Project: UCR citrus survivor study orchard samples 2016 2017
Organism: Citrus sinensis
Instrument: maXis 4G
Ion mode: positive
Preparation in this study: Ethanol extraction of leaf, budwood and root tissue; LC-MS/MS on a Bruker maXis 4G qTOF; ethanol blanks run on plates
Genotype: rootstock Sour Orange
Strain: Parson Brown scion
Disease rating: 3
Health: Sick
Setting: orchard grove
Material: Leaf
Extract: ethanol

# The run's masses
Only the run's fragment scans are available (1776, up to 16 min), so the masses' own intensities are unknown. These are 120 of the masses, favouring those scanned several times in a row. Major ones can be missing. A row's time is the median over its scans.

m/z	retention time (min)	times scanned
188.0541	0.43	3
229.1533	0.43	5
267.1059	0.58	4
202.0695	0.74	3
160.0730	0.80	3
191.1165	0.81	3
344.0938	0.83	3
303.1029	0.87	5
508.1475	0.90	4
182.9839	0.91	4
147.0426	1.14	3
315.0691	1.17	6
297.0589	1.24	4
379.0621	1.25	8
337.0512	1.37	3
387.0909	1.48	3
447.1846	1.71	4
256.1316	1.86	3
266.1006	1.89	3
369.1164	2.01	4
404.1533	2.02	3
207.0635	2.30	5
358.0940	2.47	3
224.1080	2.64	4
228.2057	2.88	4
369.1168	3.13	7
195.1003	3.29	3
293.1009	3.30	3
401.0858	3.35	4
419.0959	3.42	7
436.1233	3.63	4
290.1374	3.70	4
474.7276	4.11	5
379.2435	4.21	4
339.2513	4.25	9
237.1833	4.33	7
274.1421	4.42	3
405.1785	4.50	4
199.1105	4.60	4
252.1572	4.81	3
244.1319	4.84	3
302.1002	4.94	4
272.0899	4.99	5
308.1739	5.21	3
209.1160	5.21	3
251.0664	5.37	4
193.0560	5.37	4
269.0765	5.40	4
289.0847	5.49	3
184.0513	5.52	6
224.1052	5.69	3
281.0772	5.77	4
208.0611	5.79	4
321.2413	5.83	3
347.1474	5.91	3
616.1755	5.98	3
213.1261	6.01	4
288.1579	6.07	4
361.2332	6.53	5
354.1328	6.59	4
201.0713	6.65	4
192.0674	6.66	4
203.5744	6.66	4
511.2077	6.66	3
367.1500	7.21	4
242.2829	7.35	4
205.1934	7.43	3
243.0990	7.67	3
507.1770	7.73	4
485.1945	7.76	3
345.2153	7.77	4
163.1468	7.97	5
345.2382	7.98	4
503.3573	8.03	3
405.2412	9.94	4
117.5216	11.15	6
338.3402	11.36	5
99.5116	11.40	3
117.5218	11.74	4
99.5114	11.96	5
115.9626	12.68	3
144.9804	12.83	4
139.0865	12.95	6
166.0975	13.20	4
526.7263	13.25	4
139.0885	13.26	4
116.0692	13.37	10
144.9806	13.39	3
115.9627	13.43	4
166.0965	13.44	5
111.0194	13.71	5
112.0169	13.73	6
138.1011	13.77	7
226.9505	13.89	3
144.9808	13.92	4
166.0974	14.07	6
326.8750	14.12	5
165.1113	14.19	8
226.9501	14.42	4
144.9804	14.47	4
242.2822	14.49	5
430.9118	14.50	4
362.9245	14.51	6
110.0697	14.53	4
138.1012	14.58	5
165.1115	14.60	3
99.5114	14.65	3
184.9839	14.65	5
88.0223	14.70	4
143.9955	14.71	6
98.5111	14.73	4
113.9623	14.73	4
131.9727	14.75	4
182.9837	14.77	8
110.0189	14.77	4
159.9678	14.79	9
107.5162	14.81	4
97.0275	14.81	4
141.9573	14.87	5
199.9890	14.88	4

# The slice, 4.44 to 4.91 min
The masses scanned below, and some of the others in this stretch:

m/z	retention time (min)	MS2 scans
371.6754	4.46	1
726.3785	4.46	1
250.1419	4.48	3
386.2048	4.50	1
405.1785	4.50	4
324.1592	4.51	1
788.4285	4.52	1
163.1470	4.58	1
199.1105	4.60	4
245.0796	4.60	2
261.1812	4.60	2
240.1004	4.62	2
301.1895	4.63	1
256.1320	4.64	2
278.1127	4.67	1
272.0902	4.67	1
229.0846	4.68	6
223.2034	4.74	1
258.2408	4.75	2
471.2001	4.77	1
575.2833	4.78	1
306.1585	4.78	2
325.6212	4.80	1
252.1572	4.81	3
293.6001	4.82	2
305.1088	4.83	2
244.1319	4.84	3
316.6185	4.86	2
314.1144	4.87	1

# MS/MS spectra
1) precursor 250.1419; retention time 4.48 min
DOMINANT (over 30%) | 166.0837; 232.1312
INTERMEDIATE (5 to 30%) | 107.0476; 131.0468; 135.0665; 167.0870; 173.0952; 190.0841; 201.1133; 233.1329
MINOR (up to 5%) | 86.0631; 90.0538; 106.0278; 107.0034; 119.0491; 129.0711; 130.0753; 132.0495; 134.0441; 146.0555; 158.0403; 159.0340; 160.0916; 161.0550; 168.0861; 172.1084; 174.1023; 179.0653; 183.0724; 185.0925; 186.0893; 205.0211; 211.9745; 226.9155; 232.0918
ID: Composition C14H20NO3+; not identified further. Class: Phenol ethers.
Annotated peaks: 232.1312 = C14H18NO2+ (H2O lost) | 190.0841 = C11H12NO2+ (C3H8O lost) | 173.0952 = C12H13O+ (C2H7NO2 lost) | 166.0837 = C9H12NO2+ (C5H8O lost) | 107.0476 = C7H7O+ (C7H13NO2 lost)

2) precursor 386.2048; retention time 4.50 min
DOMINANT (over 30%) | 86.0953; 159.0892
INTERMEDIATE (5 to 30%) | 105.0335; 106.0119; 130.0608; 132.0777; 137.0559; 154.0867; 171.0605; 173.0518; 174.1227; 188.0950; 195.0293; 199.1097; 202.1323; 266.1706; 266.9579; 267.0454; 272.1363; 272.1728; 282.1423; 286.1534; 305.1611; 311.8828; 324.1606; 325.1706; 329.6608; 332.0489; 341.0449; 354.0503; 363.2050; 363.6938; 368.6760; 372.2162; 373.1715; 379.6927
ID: Ion formula probably C21H28N3O4+.
Annotated peaks: 305.1611 = C20H21N2O+ | 282.1423 = C13H20N3O4+ (C8H8 lost) | 272.1728 = C16H22N3O+ (C5H6O3 lost) | 272.1363 = C15H18N3O2+ (C6H10O2 lost) | 202.1323 = C12H16N3+ (C9H12O4 lost) | 199.1097 = C14H15O+ (C7H13N3O3 lost) | 174.1227 = C7H16N3O2+ | 159.0892 = C10H11N2+ | 106.0119 = C2H4NO4+ | 105.0335 = C7H5O+ | 86.0953 = C5H12N+

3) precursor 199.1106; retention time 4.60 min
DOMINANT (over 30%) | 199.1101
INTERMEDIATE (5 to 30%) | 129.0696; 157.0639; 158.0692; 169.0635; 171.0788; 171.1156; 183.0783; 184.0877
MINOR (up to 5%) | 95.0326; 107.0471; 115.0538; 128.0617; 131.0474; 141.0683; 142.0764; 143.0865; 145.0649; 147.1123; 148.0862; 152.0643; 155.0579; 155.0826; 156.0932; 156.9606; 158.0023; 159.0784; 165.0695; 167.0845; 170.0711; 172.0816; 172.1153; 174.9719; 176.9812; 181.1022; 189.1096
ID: Composition C14H15O+; not identified further.
Annotated peaks: 199.1101 = precursor | 183.0783 = C13H11O+ (CH4 lost) | 171.1156 = C13H15+ (CO lost) | 171.0788 = C12H11O+ (C2H4 lost) | 170.0711 = C12H10O+• | 169.0635 = C12H9O+ (C2H6 lost) | 167.0845 = C13H11+ (CH4O lost) | 159.0784 = C11H11O+ (C3H4 lost) | 157.0639 = C11H9O+ (C3H6 lost) | 141.0683 = C11H9+ (C3H6O lost) | 131.0474 = C9H7O+ (C5H8 lost) | 129.0696 = C10H9+ (C4H6O lost) | 128.0617 = C10H8+• | 115.0538 = C9H7+ (C5H8O lost)

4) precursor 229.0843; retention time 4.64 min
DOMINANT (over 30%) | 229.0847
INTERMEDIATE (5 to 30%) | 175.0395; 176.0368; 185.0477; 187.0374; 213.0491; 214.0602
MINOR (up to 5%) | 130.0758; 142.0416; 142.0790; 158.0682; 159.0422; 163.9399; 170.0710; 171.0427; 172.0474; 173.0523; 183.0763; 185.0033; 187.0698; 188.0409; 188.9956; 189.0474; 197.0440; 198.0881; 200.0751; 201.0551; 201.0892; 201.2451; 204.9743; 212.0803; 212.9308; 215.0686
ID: Likely formula C14H12O3 ([M+H]+, ion C14H13O3+).

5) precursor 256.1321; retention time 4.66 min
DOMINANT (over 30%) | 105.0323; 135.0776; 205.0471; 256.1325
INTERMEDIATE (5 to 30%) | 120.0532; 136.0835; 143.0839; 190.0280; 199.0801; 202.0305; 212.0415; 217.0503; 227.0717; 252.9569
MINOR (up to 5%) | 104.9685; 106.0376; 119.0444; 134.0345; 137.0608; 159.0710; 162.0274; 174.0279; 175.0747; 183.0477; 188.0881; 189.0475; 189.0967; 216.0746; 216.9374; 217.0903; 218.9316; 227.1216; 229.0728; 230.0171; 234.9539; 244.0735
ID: Composition C16H18NO2+; not identified further. A better scan would help confirm this.

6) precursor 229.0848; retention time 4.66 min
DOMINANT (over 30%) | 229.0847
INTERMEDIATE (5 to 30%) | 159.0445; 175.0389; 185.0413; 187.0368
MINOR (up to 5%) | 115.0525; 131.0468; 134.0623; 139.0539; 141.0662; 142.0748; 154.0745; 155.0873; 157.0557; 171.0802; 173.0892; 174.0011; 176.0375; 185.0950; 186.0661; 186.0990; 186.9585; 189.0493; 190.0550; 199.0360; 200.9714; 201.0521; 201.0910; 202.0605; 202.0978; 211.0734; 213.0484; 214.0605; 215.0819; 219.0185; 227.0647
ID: Composition C14H13O3+; not identified further.

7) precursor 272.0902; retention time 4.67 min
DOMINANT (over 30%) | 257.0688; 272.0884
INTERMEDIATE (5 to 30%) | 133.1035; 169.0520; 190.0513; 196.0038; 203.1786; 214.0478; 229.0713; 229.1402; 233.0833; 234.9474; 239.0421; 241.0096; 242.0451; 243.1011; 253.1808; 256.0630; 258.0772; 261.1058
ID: Composition C15H14NO4+; not identified further. A better scan would help confirm this.

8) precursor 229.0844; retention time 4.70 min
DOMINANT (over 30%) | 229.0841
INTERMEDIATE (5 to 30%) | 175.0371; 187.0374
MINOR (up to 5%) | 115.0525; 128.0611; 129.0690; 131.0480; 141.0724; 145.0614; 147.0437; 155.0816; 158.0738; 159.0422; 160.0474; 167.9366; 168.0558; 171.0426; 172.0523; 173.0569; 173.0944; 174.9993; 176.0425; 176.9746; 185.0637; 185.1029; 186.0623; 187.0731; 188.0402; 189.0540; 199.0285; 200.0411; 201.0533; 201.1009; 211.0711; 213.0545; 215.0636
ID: Likely formula C14H12O3 ([M+H]+, ion C14H13O3+).
Chance of each structure for C14H12O3 [M+H]+: Seselin, CC1(C)C=Cc2c(ccc3ccc(=O)oc23)O1, p=0.19 | Xanthyletin, CC1(C)C=Cc2cc3ccc(=O)oc3cc2O1, p=0.11 | something else, p=0.70
Annotated peaks: 229.0841 = precursor | 201.0533 = C12H9O3+ (C2H4 lost) | 189.0540 = C11H9O3+ (C3H4 lost) | 187.0731 = C12H11O2+ (C2H2O lost) | 187.0374 = C11H7O3+ (C3H6 lost) | 175.0371 = C10H7O3+ (C4H6 lost) | 173.0944 = C12H13O+ (C2O2 lost) | 173.0569 = C11H9O2+ (C3H4O lost) | 159.0422 = C10H7O2+ (C4H6O lost) | 131.0480 = C9H7O+ (C5H6O2 lost) | 129.0690 = C10H9+ (C4H4O3 lost)

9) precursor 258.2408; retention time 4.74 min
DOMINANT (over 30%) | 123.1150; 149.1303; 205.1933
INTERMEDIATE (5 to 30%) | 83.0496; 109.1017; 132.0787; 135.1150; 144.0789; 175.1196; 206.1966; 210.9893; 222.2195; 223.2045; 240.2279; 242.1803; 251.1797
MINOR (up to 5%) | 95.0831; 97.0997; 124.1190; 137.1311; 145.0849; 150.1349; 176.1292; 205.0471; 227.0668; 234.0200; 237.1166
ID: Composition C15H32NO2+; not identified further.
Annotated peaks: 223.2045 = C15H27O+ (H2O + NH3 lost) | 222.2195 = C15H28N+ (2 H2O lost) | 205.1933 = C15H25+ (2 H2O + NH3 lost) | 135.1150 = C10H15+ | 123.1150 = C9H15+

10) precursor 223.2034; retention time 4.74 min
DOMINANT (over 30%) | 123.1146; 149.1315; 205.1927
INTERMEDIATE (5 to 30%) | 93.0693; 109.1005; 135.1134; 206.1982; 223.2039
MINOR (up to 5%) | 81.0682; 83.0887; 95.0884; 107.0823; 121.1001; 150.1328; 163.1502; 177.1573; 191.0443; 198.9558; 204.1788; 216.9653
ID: Likely formula C15H26O ([M+H]+, ion C15H27O+).
Chance of each structure for C15H26O [M+H]+: gamma-Eudesmol, CC1=C2CC(C(C)(C)O)CCC2(C)CCC1, p=0.12 | Eremoligenol, CC1CCC=C2CCC(C(C)(C)O)CC21C, p=0.04 | CC1(C)CCCC2=C1CC(C(C)(C)O)CC2, p=0.04 | something else, p=0.80
Annotated peaks: 223.2039 = precursor | 205.1927 = C15H25+ (H2O lost) | 149.1315 = C11H17+ (C4H10O lost) | 123.1146 = C9H15+ (C6H12O lost) | 121.1001 = C9H13+ (C6H14O lost) | 109.1005 = C8H13+ (C7H14O lost) | 93.0693 = C7H9+ (C8H18O lost)

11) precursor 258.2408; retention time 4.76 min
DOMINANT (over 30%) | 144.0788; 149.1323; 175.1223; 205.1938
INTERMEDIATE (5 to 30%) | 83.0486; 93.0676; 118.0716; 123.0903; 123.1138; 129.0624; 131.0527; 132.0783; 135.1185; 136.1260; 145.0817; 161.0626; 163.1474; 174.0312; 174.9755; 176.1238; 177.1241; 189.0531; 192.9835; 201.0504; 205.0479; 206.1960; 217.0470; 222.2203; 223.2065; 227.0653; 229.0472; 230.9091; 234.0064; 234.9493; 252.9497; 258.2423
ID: Composition C15H32NO2+; not identified further. Much of the strong signal is not assigned to this ion.

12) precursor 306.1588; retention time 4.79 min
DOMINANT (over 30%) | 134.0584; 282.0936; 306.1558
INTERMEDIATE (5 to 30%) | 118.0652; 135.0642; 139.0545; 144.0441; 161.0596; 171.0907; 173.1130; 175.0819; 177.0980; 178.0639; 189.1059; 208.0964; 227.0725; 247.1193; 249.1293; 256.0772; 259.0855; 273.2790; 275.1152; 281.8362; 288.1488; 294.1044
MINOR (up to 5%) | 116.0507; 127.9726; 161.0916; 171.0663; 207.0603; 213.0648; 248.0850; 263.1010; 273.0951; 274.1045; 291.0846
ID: Likely formula C19H19N3O ([M+H]+, ion C19H20N3O+). A better scan would help confirm this.
Chance of each structure for C19H19N3O [M+H]+: Goshuyuamide I, CNc1ccccc1C(=O)N1CCc2c([nH]c3ccccc23)C1, p=0.10 | something else, p=0.90
Annotated peaks: 306.1558 = precursor | 275.1152 = C18H15N2O+ (CH5N lost) | 247.1193 = C17H15N2+ (C2H5NO lost) | 178.0639 = C13H8N+ (C6H12N2O lost) | 171.0907 = C11H11N2+ (C8H9NO lost) | 134.0584 = C8H8NO+ (C11H12N2 lost)

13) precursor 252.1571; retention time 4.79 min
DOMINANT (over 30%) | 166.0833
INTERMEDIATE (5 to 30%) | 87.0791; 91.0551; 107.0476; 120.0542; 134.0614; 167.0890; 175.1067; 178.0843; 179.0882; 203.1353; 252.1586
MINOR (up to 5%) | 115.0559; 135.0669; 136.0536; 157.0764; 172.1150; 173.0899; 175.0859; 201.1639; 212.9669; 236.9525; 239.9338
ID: Composition C14H22NO3+; not identified further. A better scan would help confirm this. Much of the strong signal is not assigned to this ion.

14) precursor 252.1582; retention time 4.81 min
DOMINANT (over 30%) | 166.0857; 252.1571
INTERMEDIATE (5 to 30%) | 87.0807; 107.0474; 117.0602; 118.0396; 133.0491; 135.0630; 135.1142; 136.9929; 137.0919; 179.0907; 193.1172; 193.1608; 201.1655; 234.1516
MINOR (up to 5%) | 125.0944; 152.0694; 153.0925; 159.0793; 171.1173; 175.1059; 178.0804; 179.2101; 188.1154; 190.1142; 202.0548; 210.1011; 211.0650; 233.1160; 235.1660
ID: Likely formula C14H21NO3 ([M+H]+, ion C14H22NO3+). A better scan would help confirm this.
Annotated peaks: 252.1571 = precursor | 166.0857 = C9H12NO2+ (C5H10O lost) | 159.0793 = C11H11O+ | 152.0694 = C8H10NO2+ (C6H12O lost) | 107.0474 = C7H7O+ (C7H15NO2 lost)

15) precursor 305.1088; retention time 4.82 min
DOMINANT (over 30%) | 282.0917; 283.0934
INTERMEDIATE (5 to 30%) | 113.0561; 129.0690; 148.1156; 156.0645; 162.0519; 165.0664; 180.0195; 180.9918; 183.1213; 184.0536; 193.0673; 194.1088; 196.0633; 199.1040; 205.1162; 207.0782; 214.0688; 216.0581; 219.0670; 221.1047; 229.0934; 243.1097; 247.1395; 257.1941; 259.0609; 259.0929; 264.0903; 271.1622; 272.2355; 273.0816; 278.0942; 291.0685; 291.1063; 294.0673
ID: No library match. Formula: undetermined. Losses from the precursor: CH4O to 273.0816. Fragments with one fitting formula: 156.0645 C7H10NO3+.

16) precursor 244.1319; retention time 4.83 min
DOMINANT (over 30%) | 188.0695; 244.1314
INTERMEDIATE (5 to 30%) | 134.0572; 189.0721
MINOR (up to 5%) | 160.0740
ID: Likely formula C15H17NO2 ([M+H]+, ion C15H18NO2+). Class: Quinolines and derivatives.
Chance of each structure for C15H17NO2 [M+H]+: Cn1c(=O)c2c(c3ccccc31)OC(C)(C)CC2, p=0.20 | something else, p=0.80
Annotated peaks: 244.1314 = precursor | 188.0695 = C11H10NO2+ (C4H8 lost)

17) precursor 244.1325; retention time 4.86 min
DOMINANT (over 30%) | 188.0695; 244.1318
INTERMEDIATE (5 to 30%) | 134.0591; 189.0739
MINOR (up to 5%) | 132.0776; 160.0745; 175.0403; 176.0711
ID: Likely formula C15H17NO2 ([M+H]+, ion C15H18NO2+). A better scan would help confirm this.
Annotated peaks: 244.1318 = precursor | 188.0695 = C11H10NO2+ (C4H8 lost) | 134.0591 = C8H8NO+ (C7H10O lost)

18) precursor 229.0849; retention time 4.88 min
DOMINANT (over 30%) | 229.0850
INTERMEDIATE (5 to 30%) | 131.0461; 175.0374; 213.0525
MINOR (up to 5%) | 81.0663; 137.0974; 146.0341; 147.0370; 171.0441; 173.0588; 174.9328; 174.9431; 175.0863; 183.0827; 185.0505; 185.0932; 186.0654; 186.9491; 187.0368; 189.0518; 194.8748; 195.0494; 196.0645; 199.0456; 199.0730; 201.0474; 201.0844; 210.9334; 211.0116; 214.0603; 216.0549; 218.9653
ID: Composition C14H13O3+; not identified further.

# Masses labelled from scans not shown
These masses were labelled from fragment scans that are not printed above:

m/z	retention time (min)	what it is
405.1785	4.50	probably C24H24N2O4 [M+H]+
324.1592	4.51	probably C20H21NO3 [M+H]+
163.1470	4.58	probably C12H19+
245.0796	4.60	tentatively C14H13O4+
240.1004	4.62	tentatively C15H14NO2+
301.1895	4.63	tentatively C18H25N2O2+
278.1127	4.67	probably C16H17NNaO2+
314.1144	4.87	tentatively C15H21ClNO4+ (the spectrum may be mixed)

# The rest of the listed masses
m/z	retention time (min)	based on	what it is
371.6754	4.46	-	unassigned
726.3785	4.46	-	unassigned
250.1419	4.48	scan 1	C14H20NO3+
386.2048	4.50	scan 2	tentatively C21H28N3O4+
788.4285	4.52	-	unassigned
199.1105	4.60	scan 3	C14H15O+
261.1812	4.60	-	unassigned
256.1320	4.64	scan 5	probably C16H18NO2+
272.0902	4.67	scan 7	probably C15H14NO4+
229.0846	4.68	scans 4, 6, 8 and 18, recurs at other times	probably C14H12O3 [M+H]+ (perhaps background, or a peak's tail)
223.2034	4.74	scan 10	probably C15H26O [M+H]+
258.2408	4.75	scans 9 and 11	C15H32NO2+
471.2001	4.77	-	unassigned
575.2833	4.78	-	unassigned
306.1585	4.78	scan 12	probably C19H19N3O [M+H]+
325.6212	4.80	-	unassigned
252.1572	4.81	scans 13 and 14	probably C14H21NO3 [M+H]+
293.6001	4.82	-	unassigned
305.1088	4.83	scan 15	unassigned
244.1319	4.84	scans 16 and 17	probably C15H17NO2 [M+H]+
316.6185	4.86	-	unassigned